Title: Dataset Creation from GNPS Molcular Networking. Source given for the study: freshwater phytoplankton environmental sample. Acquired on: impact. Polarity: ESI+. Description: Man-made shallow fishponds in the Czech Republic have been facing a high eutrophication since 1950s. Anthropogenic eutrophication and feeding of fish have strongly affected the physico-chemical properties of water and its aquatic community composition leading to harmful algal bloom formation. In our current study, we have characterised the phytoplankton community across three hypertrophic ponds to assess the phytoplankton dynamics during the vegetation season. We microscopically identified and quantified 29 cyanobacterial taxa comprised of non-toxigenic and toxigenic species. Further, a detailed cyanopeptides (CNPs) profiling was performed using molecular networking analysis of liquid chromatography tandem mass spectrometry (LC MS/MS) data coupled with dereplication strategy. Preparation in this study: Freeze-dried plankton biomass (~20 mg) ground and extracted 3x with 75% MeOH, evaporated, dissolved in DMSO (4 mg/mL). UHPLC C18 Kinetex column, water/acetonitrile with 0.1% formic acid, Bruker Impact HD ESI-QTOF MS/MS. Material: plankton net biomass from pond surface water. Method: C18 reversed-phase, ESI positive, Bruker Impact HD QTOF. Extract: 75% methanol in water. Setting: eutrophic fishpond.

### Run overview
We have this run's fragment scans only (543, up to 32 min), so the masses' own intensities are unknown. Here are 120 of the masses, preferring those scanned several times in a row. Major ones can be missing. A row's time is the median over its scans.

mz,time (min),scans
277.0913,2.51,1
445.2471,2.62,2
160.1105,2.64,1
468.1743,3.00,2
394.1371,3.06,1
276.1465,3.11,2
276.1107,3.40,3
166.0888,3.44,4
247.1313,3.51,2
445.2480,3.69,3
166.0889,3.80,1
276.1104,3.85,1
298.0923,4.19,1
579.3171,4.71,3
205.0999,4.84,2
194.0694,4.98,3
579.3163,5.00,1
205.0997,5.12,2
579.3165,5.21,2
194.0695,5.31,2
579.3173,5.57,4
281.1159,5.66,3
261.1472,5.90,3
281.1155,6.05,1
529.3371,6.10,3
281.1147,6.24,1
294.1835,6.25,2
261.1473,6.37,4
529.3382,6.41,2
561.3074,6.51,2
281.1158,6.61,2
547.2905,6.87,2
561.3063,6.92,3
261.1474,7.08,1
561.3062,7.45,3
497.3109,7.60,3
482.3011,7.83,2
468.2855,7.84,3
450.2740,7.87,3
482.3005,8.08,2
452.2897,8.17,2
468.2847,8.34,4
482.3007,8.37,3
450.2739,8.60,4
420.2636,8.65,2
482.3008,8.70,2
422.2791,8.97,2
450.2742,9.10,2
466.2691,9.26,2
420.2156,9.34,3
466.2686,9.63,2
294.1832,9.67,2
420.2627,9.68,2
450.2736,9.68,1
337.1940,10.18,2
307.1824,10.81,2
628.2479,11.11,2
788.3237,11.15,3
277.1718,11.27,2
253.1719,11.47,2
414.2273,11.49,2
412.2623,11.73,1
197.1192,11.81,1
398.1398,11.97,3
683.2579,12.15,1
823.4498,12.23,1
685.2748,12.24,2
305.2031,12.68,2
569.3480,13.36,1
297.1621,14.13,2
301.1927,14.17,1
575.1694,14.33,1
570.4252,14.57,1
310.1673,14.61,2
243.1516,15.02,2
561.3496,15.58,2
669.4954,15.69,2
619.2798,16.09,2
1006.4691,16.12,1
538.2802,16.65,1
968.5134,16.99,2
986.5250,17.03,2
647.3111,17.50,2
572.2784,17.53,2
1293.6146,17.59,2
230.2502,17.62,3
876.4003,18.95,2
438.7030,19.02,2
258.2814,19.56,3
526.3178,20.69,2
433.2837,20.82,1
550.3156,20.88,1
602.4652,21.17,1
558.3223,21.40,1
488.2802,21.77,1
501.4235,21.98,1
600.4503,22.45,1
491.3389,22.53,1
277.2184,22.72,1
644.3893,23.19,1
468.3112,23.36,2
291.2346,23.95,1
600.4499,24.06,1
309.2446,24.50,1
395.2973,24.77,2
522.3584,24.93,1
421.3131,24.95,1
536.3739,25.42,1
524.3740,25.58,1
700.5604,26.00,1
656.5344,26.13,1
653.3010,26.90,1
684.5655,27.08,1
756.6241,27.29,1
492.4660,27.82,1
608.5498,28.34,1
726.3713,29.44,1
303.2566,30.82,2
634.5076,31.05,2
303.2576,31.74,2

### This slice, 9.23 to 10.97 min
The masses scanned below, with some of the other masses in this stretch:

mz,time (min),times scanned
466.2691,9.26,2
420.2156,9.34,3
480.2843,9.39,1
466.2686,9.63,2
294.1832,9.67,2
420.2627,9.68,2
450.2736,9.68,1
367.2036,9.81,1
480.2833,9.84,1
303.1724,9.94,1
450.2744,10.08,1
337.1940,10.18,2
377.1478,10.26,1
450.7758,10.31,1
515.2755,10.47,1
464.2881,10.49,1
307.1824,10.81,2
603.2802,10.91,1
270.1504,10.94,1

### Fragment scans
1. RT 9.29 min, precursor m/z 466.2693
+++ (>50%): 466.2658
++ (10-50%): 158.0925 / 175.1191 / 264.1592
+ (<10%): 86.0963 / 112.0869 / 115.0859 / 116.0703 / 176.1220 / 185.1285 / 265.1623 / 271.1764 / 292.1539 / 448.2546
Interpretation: Likely formula C22H35N5O6 ([M+H]+, ion C22H36N5O6+). Confidence 0.99. Likely class: Polypeptides.
Candidates for C22H35N5O6 [M+H]+, with the chance of each: CCC(C)C(NC(=O)C(O)CCc1ccc(O)cc1)C(=O)NC(CCCN=C(N)N)C(=O)O (in silico) 7%; CC(C)CC(NC(=O)C(O)CCc1ccc(O)cc1)C(=O)NC(CCCN=C(N)N)C(=O)O (in silico) 3%; not listed 90%
Peak formulas, by exact mass: m/z 466.2658 precursor; m/z 448.2546 C22H34N5O5+ loss of H2O; m/z 292.1539 C16H22NO4+; m/z 271.1764 C12H23N4O3+; m/z 264.1592 C15H22NO3+; m/z 185.1285 C9H17N2O2+; m/z 175.1191 C6H15N4O2+; m/z 158.0925 C6H12N3O2+; m/z 116.0703 C5H10NO2+; m/z 115.0859 C5H11N2O+; m/z 112.0869 C5H10N3+; m/z 86.0963 C5H12N+

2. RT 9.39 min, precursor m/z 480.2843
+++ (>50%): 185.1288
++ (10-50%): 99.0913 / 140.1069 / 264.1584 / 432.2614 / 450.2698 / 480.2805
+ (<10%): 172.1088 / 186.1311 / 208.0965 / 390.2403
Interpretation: Formula candidates: C23H38N5O6+ 0.10. Losses from the precursor: CH2O to 450.2698. By mass alone: 99.0913 C5H11N2+.

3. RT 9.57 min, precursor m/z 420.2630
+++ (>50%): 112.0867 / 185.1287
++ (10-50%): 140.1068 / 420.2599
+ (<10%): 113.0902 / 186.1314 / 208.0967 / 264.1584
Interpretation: Not annotated.

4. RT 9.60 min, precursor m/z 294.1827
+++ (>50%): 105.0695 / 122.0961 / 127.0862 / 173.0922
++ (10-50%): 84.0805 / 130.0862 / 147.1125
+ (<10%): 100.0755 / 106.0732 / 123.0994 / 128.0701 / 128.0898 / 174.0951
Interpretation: Formula candidates: C15H24N3O3+ 0.60. Under C15H24N3O3+: assigned product ions: 173.0922 C7H13N2O3+, 147.1125 C6H15N2O2+, 130.0862 C6H12NO2+, 128.0701 C6H10NO2+, 127.0862 C6H11N2O+, 122.0961 C8H12N+, 105.0695 C8H9+, 100.0755 C5H10NO+, 84.0805 C5H10N+.

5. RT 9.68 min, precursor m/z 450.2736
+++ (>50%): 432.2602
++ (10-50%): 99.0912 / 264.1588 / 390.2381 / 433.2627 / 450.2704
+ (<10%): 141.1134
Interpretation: Likely formula C22H35N5O5 ([M+H]+, ion C22H36N5O5+). Confidence 0.98.
Candidates for C22H35N5O5 [M+H]+, with the chance of each: Nostosin A, CCC(C)C(NC(=O)C(O)CCc1ccc(O)cc1)C(=O)NC(C=O)CCCNC(=N)N 15%; CCC(C)C(NC(=O)C(O)CCc1ccc(O)cc1)C(=O)NC1CCCN(C(=N)N)C1O 12%; not listed 73%
Peak formulas, by exact mass: m/z 450.2704 precursor; m/z 432.2602 C22H34N5O4+ loss of H2O; m/z 390.2381 C21H32N3O4+ loss of CH4N2O; m/z 264.1588 C15H22NO3+; m/z 141.1134 C6H13N4+; m/z 99.0912 C5H11N2+

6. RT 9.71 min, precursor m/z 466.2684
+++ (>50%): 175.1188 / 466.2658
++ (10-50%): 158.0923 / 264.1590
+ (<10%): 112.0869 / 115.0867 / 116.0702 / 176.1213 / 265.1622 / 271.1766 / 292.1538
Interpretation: Likely formula C22H35N5O6 ([M+H]+, ion C22H36N5O6+). Confidence 0.99. Likely class: Polypeptides.
Candidates for C22H35N5O6 [M+H]+, with the chance of each: CCC(C)C(NC(=O)C(O)CCc1ccc(O)cc1)C(=O)NC(CCCN=C(N)N)C(=O)O (in silico) 7%; CC(C)CC(NC(=O)C(O)CCc1ccc(O)cc1)C(=O)NC(CCCN=C(N)N)C(=O)O (in silico) 3%; not listed 90%
Peak formulas, by exact mass: m/z 466.2658 precursor; m/z 292.1538 C16H22NO4+; m/z 271.1766 C12H23N4O3+; m/z 264.1590 C15H22NO3+; m/z 175.1188 C6H15N4O2+; m/z 158.0923 C6H12N3O2+; m/z 116.0702 C5H10NO2+; m/z 115.0867 C5H11N2O+; m/z 112.0869 C5H10N3+

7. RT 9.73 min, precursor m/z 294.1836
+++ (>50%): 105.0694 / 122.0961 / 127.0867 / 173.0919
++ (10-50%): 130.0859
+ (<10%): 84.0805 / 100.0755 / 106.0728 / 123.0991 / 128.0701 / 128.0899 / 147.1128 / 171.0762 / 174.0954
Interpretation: Formula candidates: C15H24N3O3+ 0.59. Under C15H24N3O3+: fragment formulas: 173.0919 C7H13N2O3+, 171.0762 C7H11N2O3+, 147.1128 C6H15N2O2+, 130.0859 C6H12NO2+, 128.0701 C6H10NO2+, 127.0867 C6H11N2O+, 122.0961 C8H12N+, 105.0694 C8H9+, 100.0755 C5H10NO+, 84.0805 C5H10N+.

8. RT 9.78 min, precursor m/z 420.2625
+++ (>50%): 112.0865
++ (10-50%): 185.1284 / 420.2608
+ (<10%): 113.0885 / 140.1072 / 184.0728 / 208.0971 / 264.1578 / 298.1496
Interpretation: By mass alone: 140.1072 C8H14NO+, 112.0865 C5H10N3+.

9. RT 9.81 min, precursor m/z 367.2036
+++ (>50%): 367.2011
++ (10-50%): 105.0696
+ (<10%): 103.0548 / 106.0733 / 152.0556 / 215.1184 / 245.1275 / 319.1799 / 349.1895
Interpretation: Likely formula C22H26N2O3 ([M+H]+, ion C22H27N2O3+). Confidence 0.91.
Peak formulas, by exact mass: m/z 367.2011 precursor; m/z 349.1895 C22H25N2O2+ loss of H2O; m/z 319.1799 C21H23N2O+ loss of CH4O2; m/z 245.1275 C14H17N2O2+; m/z 215.1184 C13H15N2O+; m/z 105.0696 C8H9+; m/z 103.0548 C8H7+

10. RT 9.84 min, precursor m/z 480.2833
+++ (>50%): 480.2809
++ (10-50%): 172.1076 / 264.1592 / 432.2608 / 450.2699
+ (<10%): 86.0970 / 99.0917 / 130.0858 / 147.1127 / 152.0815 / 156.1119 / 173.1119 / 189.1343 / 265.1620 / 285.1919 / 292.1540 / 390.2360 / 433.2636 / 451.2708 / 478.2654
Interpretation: Losses from the precursor: CH2O to 450.2699. By mass alone: 147.1127 C6H15N2O2+, 99.0917 C5H11N2+, 86.0970 C5H12N+.

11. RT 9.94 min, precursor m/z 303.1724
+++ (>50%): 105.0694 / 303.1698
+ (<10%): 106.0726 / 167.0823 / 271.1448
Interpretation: Likely formula C17H22N2O3 ([M+H]+, ion C17H23N2O3+). Confidence 0.93.
Peak formulas, by exact mass: m/z 303.1698 precursor; m/z 271.1448 C16H19N2O2+ loss of CH4O; m/z 167.0823 C8H11N2O2+; m/z 105.0694 C8H9+

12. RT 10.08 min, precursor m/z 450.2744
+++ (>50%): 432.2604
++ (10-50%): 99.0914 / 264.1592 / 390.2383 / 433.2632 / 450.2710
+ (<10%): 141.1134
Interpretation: Likely formula C22H35N5O5 ([M+H]+, ion C22H36N5O5+). Confidence 0.98.
Candidates for C22H35N5O5 [M+H]+, with the chance of each: Nostosin A, CCC(C)C(NC(=O)C(O)CCc1ccc(O)cc1)C(=O)NC(C=O)CCCNC(=N)N 15%; CCC(C)C(NC(=O)C(O)CCc1ccc(O)cc1)C(=O)NC1CCCN(C(=N)N)C1O 12%; not listed 73%
Peak formulas, by exact mass: m/z 450.2710 precursor; m/z 432.2604 C22H34N5O4+ loss of H2O; m/z 390.2383 C21H32N3O4+ loss of CH4N2O; m/z 264.1592 C15H22NO3+; m/z 141.1134 C6H13N4+; m/z 99.0914 C5H11N2+

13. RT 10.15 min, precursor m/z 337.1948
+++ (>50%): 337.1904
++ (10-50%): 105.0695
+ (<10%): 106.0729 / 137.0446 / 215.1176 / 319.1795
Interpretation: The ion is C21H25N2O2+. Confidence 0.98.
Peak formulas, by exact mass: m/z 337.1904 precursor; m/z 319.1795 C21H23N2O+ loss of H2O; m/z 215.1176 C13H15N2O+; m/z 105.0695 C8H9+

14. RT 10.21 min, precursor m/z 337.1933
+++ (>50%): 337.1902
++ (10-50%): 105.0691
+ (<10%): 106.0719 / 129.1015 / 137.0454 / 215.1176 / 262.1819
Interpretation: The ion is C21H25N2O2+. Confidence 0.98.
Peak formulas, by exact mass: m/z 337.1902 precursor; m/z 215.1176 C13H15N2O+; m/z 129.1015 C6H13N2O+; m/z 105.0691 C8H9+

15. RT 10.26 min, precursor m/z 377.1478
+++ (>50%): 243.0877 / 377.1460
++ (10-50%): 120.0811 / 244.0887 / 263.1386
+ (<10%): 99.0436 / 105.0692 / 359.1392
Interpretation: [M+H]+ of C17H20N4O6, probably Riboflavin, Cc1cc2nc3c(=O)[nH]c(=O)nc-3n(CC(O)C(O)C(O)CO)c2cc1C. Confidence 0.87. Likely class: Pteridines and derivatives.
Candidates for C17H20N4O6 [M+H]+, with the chance of each: Riboflavin, Cc1cc2nc3c(=O)[nH]c(=O)nc-3n(CC(O)C(O)C(O)CO)c2cc1C 87%; not listed 13%
Peak formulas, by exact mass: m/z 377.1460 precursor; m/z 263.1386 C14H19N2O3+; m/z 120.0811 C8H10N+; m/z 105.0692 C8H9+; m/z 99.0436 C5H7O2+

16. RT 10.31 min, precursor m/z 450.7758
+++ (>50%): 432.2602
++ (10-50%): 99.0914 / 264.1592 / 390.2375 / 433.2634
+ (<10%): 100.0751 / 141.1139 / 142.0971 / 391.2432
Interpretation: By mass alone: 142.0971 C6H12N3O+, 99.0914 C5H11N2+.

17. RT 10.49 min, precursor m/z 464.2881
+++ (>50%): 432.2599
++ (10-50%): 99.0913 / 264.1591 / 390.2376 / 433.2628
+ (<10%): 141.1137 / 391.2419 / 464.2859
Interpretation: Losses from the precursor: CH4O to 432.2599. By mass alone: 99.0913 C5H11N2+.

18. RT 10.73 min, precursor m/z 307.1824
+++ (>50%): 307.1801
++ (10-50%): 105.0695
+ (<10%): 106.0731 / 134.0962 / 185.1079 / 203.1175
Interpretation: Best ion formula, uncertain: C20H23N2O+. Confidence 0.55.
Peak formulas, by exact mass: m/z 307.1801 precursor; m/z 203.1175 C12H15N2O+; m/z 185.1079 C12H13N2+; m/z 134.0962 C9H12N+; m/z 105.0695 C8H9+

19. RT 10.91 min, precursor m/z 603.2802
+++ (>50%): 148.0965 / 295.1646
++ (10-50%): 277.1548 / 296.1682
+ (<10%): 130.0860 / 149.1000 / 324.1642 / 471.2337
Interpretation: Formula candidates: C27H43N2O13+ 0.08. By mass alone: 148.0965 C6H14NO3+.

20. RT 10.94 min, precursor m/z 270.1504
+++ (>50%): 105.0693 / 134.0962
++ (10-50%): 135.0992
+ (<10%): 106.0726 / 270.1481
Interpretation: Likely formula C17H19NO2 ([M+H]+, ion C17H20NO2+). Confidence 0.99.
Candidates for C17H19NO2 [M+H]+, with the chance of each: 4-[2-(3-phenylprop-2-enylamino)ethyl]benzene-1,2-diol, Oc1ccc(CCNCC=Cc2ccccc2)cc1O 26%; 3-phenyl-2-(2-phenylethylamino)propanoic acid, O=C(O)C(Cc1ccccc1)NCCc1ccccc1 8%; 2-phenyl-3-(2-phenylethylamino)propanoic acid, O=C(O)C(CNCCc1ccccc1)c1ccccc1 7%; not listed 59%
Peak formulas, by exact mass: m/z 270.1481 precursor; m/z 134.0962 C9H12N+; m/z 105.0693 C8H9+

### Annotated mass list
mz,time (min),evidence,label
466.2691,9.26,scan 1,probably C22H35N5O6 [M+H]+
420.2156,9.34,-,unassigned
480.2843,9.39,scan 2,unassigned
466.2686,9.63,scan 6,probably C22H35N5O6 [M+H]+
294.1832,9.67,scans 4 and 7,unassigned
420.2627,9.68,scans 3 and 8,unassigned
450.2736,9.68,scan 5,probably C22H35N5O5 [M+H]+
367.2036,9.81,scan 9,probably C22H26N2O3 [M+H]+
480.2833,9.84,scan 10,unassigned
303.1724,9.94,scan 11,probably C17H22N2O3 [M+H]+
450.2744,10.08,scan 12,probably C22H35N5O5 [M+H]+
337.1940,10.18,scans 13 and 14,C21H25N2O2+
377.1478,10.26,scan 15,"likely Riboflavin, C17H20N4O6 [M+H]+"
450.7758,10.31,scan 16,unassigned
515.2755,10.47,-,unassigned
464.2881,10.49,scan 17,unassigned
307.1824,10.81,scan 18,tentatively C20H23N2O+
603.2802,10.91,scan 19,unassigned
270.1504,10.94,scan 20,probably C17H19NO2 [M+H]+